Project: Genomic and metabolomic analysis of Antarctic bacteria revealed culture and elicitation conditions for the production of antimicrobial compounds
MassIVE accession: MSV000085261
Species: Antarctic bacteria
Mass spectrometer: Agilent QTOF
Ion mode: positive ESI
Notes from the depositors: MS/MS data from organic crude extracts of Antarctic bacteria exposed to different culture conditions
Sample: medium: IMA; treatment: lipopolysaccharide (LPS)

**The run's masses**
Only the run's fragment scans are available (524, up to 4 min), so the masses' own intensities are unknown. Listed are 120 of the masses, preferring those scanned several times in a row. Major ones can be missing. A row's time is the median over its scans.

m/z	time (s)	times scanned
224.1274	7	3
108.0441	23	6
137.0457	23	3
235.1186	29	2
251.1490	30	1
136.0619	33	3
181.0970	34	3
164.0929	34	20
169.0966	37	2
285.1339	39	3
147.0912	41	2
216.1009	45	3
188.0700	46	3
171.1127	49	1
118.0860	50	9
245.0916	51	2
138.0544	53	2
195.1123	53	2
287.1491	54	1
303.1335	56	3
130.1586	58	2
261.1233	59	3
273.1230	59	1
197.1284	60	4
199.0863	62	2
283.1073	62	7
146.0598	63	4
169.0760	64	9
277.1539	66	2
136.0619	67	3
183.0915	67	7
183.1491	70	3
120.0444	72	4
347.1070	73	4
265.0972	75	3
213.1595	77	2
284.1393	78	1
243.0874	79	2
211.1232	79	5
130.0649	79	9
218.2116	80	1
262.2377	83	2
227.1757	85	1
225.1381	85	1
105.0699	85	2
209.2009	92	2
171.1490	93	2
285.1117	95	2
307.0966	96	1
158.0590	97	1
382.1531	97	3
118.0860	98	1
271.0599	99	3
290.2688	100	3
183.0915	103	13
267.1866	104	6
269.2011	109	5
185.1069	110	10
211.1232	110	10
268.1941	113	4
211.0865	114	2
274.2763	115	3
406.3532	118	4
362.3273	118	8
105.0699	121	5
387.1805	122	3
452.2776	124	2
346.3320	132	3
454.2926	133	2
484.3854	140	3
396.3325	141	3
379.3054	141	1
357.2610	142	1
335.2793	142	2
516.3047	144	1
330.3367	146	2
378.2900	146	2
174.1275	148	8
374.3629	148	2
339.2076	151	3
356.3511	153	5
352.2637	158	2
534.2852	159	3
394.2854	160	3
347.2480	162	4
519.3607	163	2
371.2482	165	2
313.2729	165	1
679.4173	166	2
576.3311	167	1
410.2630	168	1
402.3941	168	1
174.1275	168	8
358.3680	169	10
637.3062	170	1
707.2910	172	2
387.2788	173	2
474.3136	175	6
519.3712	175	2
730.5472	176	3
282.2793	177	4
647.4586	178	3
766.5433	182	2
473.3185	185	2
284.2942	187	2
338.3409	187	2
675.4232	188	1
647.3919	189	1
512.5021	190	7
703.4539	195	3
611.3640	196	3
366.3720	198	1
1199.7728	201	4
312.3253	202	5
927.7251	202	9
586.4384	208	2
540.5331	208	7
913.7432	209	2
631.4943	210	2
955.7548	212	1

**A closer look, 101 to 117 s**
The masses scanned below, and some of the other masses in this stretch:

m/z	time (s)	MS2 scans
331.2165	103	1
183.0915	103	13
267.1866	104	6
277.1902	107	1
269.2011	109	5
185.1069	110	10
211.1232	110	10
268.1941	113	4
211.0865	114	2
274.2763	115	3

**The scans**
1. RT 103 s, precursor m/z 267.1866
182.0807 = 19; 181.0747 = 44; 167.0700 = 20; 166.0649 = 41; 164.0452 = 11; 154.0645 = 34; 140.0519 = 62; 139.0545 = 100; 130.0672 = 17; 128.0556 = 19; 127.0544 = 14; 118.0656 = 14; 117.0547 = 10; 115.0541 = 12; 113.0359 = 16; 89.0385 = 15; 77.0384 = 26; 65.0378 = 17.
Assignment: Reads as calcium adduct ion (CaC14H29NO+).

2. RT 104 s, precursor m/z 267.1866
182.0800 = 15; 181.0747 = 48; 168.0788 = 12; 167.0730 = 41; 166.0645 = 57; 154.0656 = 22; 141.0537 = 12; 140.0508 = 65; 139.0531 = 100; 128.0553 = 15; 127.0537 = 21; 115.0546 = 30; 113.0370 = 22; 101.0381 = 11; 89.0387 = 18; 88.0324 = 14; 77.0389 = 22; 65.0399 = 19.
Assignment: Reads as calcium adduct ion (CaC14H29NO+).

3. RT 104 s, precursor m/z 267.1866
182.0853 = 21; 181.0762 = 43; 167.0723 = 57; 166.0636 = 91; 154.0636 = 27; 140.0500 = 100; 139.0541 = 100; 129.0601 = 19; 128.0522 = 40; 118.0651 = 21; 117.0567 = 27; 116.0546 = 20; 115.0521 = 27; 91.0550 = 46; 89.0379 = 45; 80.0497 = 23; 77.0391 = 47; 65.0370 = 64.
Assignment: Reads as calcium adduct ion (CaC14H29NO+).

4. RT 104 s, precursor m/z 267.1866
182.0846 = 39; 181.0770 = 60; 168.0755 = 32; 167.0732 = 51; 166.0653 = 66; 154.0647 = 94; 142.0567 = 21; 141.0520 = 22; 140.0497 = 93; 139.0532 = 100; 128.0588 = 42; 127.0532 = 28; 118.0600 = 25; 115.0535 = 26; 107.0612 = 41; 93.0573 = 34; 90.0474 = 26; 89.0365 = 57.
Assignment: Reads as calcium adduct ion (CaC14H29NO+).

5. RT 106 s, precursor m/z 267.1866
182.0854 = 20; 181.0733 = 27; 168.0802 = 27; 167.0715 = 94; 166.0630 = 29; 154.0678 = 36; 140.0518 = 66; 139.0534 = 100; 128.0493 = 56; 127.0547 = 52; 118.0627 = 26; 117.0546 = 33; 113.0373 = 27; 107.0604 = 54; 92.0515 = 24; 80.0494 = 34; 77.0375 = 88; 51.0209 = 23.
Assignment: Composition C18H23N2+; not identified further. A better scan would help confirm this.
Fragment ions:
  77.0375 C6H5+
  80.0494 C5H6N+
  107.0604 C6H7N2+
  113.0373 C9H5+
  127.0547 C10H7+
  128.0493 C9H6N+
  139.0534 C11H7+
  166.0630 C12H8N+
  168.0802 C12H10N+

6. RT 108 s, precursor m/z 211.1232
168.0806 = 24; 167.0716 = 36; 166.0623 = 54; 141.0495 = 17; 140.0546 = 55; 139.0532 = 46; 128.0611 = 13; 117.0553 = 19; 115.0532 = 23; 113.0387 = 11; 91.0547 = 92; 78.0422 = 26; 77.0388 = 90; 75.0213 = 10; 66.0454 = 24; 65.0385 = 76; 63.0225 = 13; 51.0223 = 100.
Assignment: Ion C14H15N2+, likely [M+H]+ of C14H14N2; structure open.
Ranked candidates for C14H14N2 [M+H]+:
  N,N-diphenylaziridin-1-amine, c1ccc(N(c2ccccc2)N2CC2)cc1 7%
  2-ethenyl-1,1-diphenylhydrazine, C=CNN(c1ccccc1)c1ccccc1 5%
  something else 88%
Fragment ions:
  51.0223 C4H3+
  63.0225 C5H3+
  65.0385 C5H5+
  77.0388 C6H5+
  91.0547 C7H7+
  113.0387 C9H5+
  115.0532 C9H7+
  139.0532 C11H7+
  168.0806 C12H10N+

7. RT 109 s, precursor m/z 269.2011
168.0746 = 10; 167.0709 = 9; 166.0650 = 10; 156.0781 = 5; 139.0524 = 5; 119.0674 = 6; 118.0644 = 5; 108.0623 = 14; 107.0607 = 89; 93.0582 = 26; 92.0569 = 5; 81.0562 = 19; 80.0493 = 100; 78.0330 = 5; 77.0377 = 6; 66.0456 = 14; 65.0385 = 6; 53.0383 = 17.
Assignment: Likely 6PPD, CC(C)CC(C)Nc1ccc(Nc2ccccc2)cc1 (C18H24N2, [M+H]+). Likely class: Organonitrogen compounds.
Ranked candidates for C18H24N2 [M+H]+:
  6PPD, CC(C)CC(C)Nc1ccc(Nc2ccccc2)cc1 88%
  4-N-hexan-2-yl-1-N-phenylbenzene-1,4-diamine, CCCCC(C)Nc1ccc(Nc2ccccc2)cc1 4%
  something else 8%
Fragment ions:
  53.0383 C4H5+
  65.0385 C5H5+
  77.0377 C6H5+ phenyl
  78.0330 C5H4N+
  80.0493 C5H6N+
  107.0607 C6H7N2+
  118.0644 C8H8N+
  139.0524 C11H7+

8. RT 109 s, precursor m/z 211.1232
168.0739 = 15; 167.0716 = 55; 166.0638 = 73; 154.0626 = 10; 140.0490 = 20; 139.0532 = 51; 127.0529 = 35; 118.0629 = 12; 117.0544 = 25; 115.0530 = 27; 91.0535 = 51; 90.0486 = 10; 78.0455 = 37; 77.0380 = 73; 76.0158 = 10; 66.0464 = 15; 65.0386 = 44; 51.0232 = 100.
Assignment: Ion C14H15N2+, likely [M+H]+ of C14H14N2; structure open.
Ranked candidates for C14H14N2 [M+H]+:
  N,N-diphenylaziridin-1-amine, c1ccc(N(c2ccccc2)N2CC2)cc1 7%
  2-ethenyl-1,1-diphenylhydrazine, C=CNN(c1ccccc1)c1ccccc1 5%
  something else 88%
Fragment ions:
  51.0232 C4H3+
  65.0386 C5H5+
  77.0380 C6H5+
  91.0535 C7H7+
  115.0530 C9H7+
  127.0529 C10H7+
  139.0532 C11H7+
  140.0490 C10H6N+
  166.0638 C12H8N+

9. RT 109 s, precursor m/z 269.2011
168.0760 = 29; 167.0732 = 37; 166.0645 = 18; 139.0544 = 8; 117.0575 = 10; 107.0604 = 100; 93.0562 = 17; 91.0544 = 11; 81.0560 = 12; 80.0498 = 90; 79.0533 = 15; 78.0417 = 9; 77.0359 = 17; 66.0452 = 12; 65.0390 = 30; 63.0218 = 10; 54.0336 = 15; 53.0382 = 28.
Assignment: Likely 6PPD, CC(C)CC(C)Nc1ccc(Nc2ccccc2)cc1 (C18H24N2, [M+H]+). Likely class: Organonitrogen compounds.
Ranked candidates for C18H24N2 [M+H]+:
  6PPD, CC(C)CC(C)Nc1ccc(Nc2ccccc2)cc1 86%
  4-N-hexan-2-yl-1-N-phenylbenzene-1,4-diamine, CCCCC(C)Nc1ccc(Nc2ccccc2)cc1 4%
  something else 10%
Fragment ions:
  53.0382 C4H5+
  54.0336 C3H4N+
  63.0218 C5H3+
  65.0390 C5H5+
  79.0533 C6H7+
  80.0498 C5H6N+
  91.0544 C7H7+
  107.0604 C6H7N2+
  139.0544 C11H7+

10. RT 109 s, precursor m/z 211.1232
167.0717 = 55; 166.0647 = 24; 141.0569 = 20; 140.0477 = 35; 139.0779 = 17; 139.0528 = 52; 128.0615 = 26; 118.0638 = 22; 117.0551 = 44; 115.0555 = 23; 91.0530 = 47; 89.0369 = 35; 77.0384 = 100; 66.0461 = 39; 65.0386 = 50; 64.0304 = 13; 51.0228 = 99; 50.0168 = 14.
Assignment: Ion C14H15N2+, likely [M+H]+ of C14H14N2; structure open.
Ranked candidates for C14H14N2 [M+H]+:
  N,N-diphenylaziridin-1-amine, c1ccc(N(c2ccccc2)N2CC2)cc1 7%
  2-ethenyl-1,1-diphenylhydrazine, C=CNN(c1ccccc1)c1ccccc1 5%
  something else 88%
Fragment ions:
  51.0228 C4H3+
  65.0386 C5H5+
  77.0384 C6H5+
  89.0369 C7H5+
  91.0530 C7H7+
  115.0555 C9H7+
  118.0638 C8H8N+
  139.0528 C11H7+
  140.0477 C10H6N+
  166.0647 C12H8N+

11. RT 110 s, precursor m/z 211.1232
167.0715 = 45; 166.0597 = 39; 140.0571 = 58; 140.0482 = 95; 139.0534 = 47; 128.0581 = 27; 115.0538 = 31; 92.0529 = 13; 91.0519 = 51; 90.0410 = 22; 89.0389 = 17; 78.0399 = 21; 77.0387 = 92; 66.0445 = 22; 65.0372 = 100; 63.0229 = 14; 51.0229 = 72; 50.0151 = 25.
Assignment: Ion C14H15N2+, likely [M+H]+ of C14H14N2; structure open.
Ranked candidates for C14H14N2 [M+H]+:
  N,N-diphenylaziridin-1-amine, c1ccc(N(c2ccccc2)N2CC2)cc1 7%
  2-ethenyl-1,1-diphenylhydrazine, C=CNN(c1ccccc1)c1ccccc1 5%
  something else 88%
Fragment ions:
  51.0229 C4H3+
  63.0229 C5H3+
  65.0372 C5H5+
  77.0387 C6H5+
  89.0389 C7H5+
  115.0538 C9H7+
  139.0534 C11H7+
  140.0482 C10H6N+

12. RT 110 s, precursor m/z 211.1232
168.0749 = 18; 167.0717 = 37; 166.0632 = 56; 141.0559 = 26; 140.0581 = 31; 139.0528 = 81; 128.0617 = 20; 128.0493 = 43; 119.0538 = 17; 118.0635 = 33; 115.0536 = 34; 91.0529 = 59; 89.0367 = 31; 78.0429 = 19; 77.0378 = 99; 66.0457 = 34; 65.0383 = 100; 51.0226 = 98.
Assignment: Ion C14H15N2+, likely [M+H]+ of C14H14N2; structure open.
Ranked candidates for C14H14N2 [M+H]+:
  N,N-diphenylaziridin-1-amine, c1ccc(N(c2ccccc2)N2CC2)cc1 7%
  2-ethenyl-1,1-diphenylhydrazine, C=CNN(c1ccccc1)c1ccccc1 5%
  something else 88%
Fragment ions:
  51.0226 C4H3+
  65.0383 C5H5+
  77.0378 C6H5+
  89.0367 C7H5+
  91.0529 C7H7+
  115.0536 C9H7+
  118.0635 C8H8N+
  128.0493 C9H6N+
  139.0528 C11H7+
  166.0632 C12H8N+

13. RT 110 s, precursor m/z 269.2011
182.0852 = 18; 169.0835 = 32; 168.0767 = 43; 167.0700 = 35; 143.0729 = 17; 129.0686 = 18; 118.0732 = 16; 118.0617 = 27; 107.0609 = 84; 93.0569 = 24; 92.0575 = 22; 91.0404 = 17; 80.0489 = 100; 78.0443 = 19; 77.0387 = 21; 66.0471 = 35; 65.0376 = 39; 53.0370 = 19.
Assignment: Likely 6PPD, CC(C)CC(C)Nc1ccc(Nc2ccccc2)cc1 (C18H24N2, [M+H]+). Likely class: Organonitrogen compounds.
Ranked candidates for C18H24N2 [M+H]+:
  6PPD, CC(C)CC(C)Nc1ccc(Nc2ccccc2)cc1 83%
  4-N-hexan-2-yl-1-N-phenylbenzene-1,4-diamine, CCCCC(C)Nc1ccc(Nc2ccccc2)cc1 4%
  something else 13%
Fragment ions:
  53.0370 C4H5+
  65.0376 C5H5+
  77.0387 C6H5+ phenyl
  80.0489 C5H6N+
  107.0609 C6H7N2+
  129.0686 C10H9+

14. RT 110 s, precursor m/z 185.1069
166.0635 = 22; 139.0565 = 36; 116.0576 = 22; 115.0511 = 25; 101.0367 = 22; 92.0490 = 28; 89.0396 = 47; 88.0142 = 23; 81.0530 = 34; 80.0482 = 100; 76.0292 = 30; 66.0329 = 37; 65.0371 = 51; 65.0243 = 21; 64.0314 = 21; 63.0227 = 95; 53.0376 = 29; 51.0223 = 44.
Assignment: Tentative composition C12H13N2+.
Ranked candidates for C12H12N2 [M+H]+:
  Hydrazobenzene, c1ccc(NNc2ccccc2)cc1 24%
  N-Phenyl-1,4-benzenediamine, Nc1ccc(Nc2ccccc2)cc1 8%
  something else 68%
Fragment ions:
  51.0223 C4H3+
  53.0376 C4H5+
  63.0227 C5H3+
  65.0371 C5H5+
  66.0329 C4H4N+
  80.0482 C5H6N+
  89.0396 C7H5+
  92.0490 C6H6N+
  101.0367 C8H5+

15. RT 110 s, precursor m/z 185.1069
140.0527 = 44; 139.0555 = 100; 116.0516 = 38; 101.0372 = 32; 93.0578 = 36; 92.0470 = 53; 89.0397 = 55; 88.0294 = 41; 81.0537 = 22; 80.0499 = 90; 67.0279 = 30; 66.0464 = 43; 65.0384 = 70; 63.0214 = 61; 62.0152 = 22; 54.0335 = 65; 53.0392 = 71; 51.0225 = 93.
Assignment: Ion C12H13N2+, likely [M+H]+ of C12H12N2; structure open.
Ranked candidates for C12H12N2 [M+H]+:
  N-Phenyl-1,4-benzenediamine, Nc1ccc(Nc2ccccc2)cc1 22%
  2-N-phenylbenzene-1,2-diamine, Nc1ccccc1Nc1ccccc1 4%
  something else 74%
Fragment ions:
  51.0225 C4H3+
  53.0392 C4H5+
  54.0335 C3H4N+
  63.0214 C5H3+
  65.0384 C5H5+
  67.0279 C3H3N2+
  80.0499 C5H6N+
  89.0397 C7H5+
  101.0372 C8H5+

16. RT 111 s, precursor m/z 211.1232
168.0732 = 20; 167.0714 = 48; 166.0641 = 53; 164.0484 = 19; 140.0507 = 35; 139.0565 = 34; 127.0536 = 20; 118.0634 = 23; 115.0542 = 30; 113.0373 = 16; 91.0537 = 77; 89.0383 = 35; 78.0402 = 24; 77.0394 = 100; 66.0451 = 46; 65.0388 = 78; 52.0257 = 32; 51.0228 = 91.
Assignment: Ion C14H15N2+, likely [M+H]+ of C14H14N2; structure open.
Ranked candidates for C14H14N2 [M+H]+:
  N,N-diphenylaziridin-1-amine, c1ccc(N(c2ccccc2)N2CC2)cc1 7%
  2-ethenyl-1,1-diphenylhydrazine, C=CNN(c1ccccc1)c1ccccc1 5%
  something else 88%
Fragment ions:
  51.0228 C4H3+
  65.0388 C5H5+
  77.0394 C6H5+
  89.0383 C7H5+
  91.0537 C7H7+
  113.0373 C9H5+
  115.0542 C9H7+
  118.0634 C8H8N+
  127.0536 C10H7+
  140.0507 C10H6N+
  166.0641 C12H8N+

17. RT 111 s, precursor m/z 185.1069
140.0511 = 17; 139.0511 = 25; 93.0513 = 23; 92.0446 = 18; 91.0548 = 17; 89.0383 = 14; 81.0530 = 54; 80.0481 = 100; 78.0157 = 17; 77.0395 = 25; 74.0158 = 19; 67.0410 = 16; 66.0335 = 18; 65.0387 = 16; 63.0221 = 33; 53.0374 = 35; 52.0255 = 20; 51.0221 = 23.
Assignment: Ion C12H13N2+, likely [M+H]+ of C12H12N2; structure open.
Fragment ions:
  51.0221 C4H3+
  53.0374 C4H5+
  63.0221 C5H3+
  65.0387 C5H5+
  66.0335 C4H4N+
  77.0395 C6H5+
  80.0481 C5H6N+
  89.0383 C7H5+
  91.0548 C7H7+

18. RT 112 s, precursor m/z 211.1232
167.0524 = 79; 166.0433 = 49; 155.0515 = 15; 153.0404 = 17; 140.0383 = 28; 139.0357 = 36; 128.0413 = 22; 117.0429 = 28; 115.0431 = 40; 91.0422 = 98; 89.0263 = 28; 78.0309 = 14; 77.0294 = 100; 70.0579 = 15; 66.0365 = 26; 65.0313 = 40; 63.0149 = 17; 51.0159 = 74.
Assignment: Tentative composition C14H15N2+. A better scan would help confirm this. Some main peaks are unassigned, so the spectrum may be mixed.

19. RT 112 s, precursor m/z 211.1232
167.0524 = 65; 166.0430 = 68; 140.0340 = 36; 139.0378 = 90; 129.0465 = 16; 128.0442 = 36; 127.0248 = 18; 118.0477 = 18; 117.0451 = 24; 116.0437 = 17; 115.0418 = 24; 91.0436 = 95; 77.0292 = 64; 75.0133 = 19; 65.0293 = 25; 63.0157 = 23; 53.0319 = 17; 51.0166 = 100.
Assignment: Tentative composition C14H15N2+. A better scan would help confirm this. Some main peaks are unassigned, so the spectrum may be mixed.

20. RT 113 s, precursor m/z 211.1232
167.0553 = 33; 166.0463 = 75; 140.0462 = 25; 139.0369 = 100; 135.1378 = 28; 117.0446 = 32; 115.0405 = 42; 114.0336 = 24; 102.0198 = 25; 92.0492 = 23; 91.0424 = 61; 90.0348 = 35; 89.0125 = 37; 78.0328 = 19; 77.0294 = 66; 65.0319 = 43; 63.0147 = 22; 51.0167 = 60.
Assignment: Tentative composition C14H15N2+. A better scan would help confirm this. Some main peaks are unassigned, so the spectrum may be mixed.

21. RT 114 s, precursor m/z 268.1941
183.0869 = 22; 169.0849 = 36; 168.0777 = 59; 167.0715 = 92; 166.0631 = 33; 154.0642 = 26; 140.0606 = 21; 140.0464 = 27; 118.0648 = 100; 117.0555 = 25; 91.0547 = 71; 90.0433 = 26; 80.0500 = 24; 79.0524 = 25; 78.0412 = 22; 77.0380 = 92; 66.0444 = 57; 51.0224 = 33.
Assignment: No confident match or formula.

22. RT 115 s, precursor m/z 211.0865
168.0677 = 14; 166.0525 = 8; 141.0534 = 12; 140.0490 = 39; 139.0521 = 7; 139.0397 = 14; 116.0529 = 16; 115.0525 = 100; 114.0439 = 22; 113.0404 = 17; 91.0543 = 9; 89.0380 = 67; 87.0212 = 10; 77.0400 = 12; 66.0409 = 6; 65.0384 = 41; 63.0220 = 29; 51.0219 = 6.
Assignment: Ion C13H11N2O+, likely [M+H]+ of C13H10N2O; structure open.
Fragment ions:
  51.0219 C4H3+
  63.0220 C5H3+
  65.0384 C5H5+
  89.0380 C7H5+
  91.0543 C7H7+
  115.0525 C9H7+
  140.0490 C10H6N+

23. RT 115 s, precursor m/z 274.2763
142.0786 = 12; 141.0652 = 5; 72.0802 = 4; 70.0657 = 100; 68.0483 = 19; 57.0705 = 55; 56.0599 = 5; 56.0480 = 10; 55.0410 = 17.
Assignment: Likely Lauryldiethanolamine, CCCCCCCCCCCCN(CCO)CCO or a close isomer (C16H35NO2, [M+H]+). Likely class: Organonitrogen compounds.
Fragment ions:
  56.0480 C3H6N+
  57.0705 C4H9+
  68.0483 C4H6N+
  70.0657 C4H8N+
  72.0802 C4H10N+

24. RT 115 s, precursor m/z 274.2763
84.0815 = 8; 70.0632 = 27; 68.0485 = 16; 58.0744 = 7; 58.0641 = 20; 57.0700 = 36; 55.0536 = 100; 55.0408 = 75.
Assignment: Likely Lauryldiethanolamine, CCCCCCCCCCCCN(CCO)CCO or a close isomer (C16H35NO2, [M+H]+). Likely class: Organonitrogen compounds.
Fragment ions:
  55.0536 C4H7+
  57.0700 C4H9+
  58.0641 C3H8N+
  68.0485 C4H6N+
  84.0815 C5H10N+

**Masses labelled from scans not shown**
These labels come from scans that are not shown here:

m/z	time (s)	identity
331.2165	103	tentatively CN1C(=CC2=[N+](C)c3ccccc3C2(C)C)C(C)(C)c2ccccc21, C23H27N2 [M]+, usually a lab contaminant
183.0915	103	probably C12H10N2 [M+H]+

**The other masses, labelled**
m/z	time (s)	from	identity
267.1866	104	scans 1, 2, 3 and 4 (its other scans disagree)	probably a calcium adduct ion
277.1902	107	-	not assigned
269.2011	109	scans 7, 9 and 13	likely 6PPD, C18H24N2 [M+H]+, usually a lab contaminant
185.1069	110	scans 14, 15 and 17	probably C12H12N2 [M+H]+
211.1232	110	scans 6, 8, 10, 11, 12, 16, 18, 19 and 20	probably C14H14N2 [M+H]+
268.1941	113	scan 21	not assigned
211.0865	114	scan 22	probably C13H10N2O [M+H]+
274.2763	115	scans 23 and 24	likely Lauryldiethanolamine or an isomer, C16H35NO2 [M+H]+, usually a lab contaminant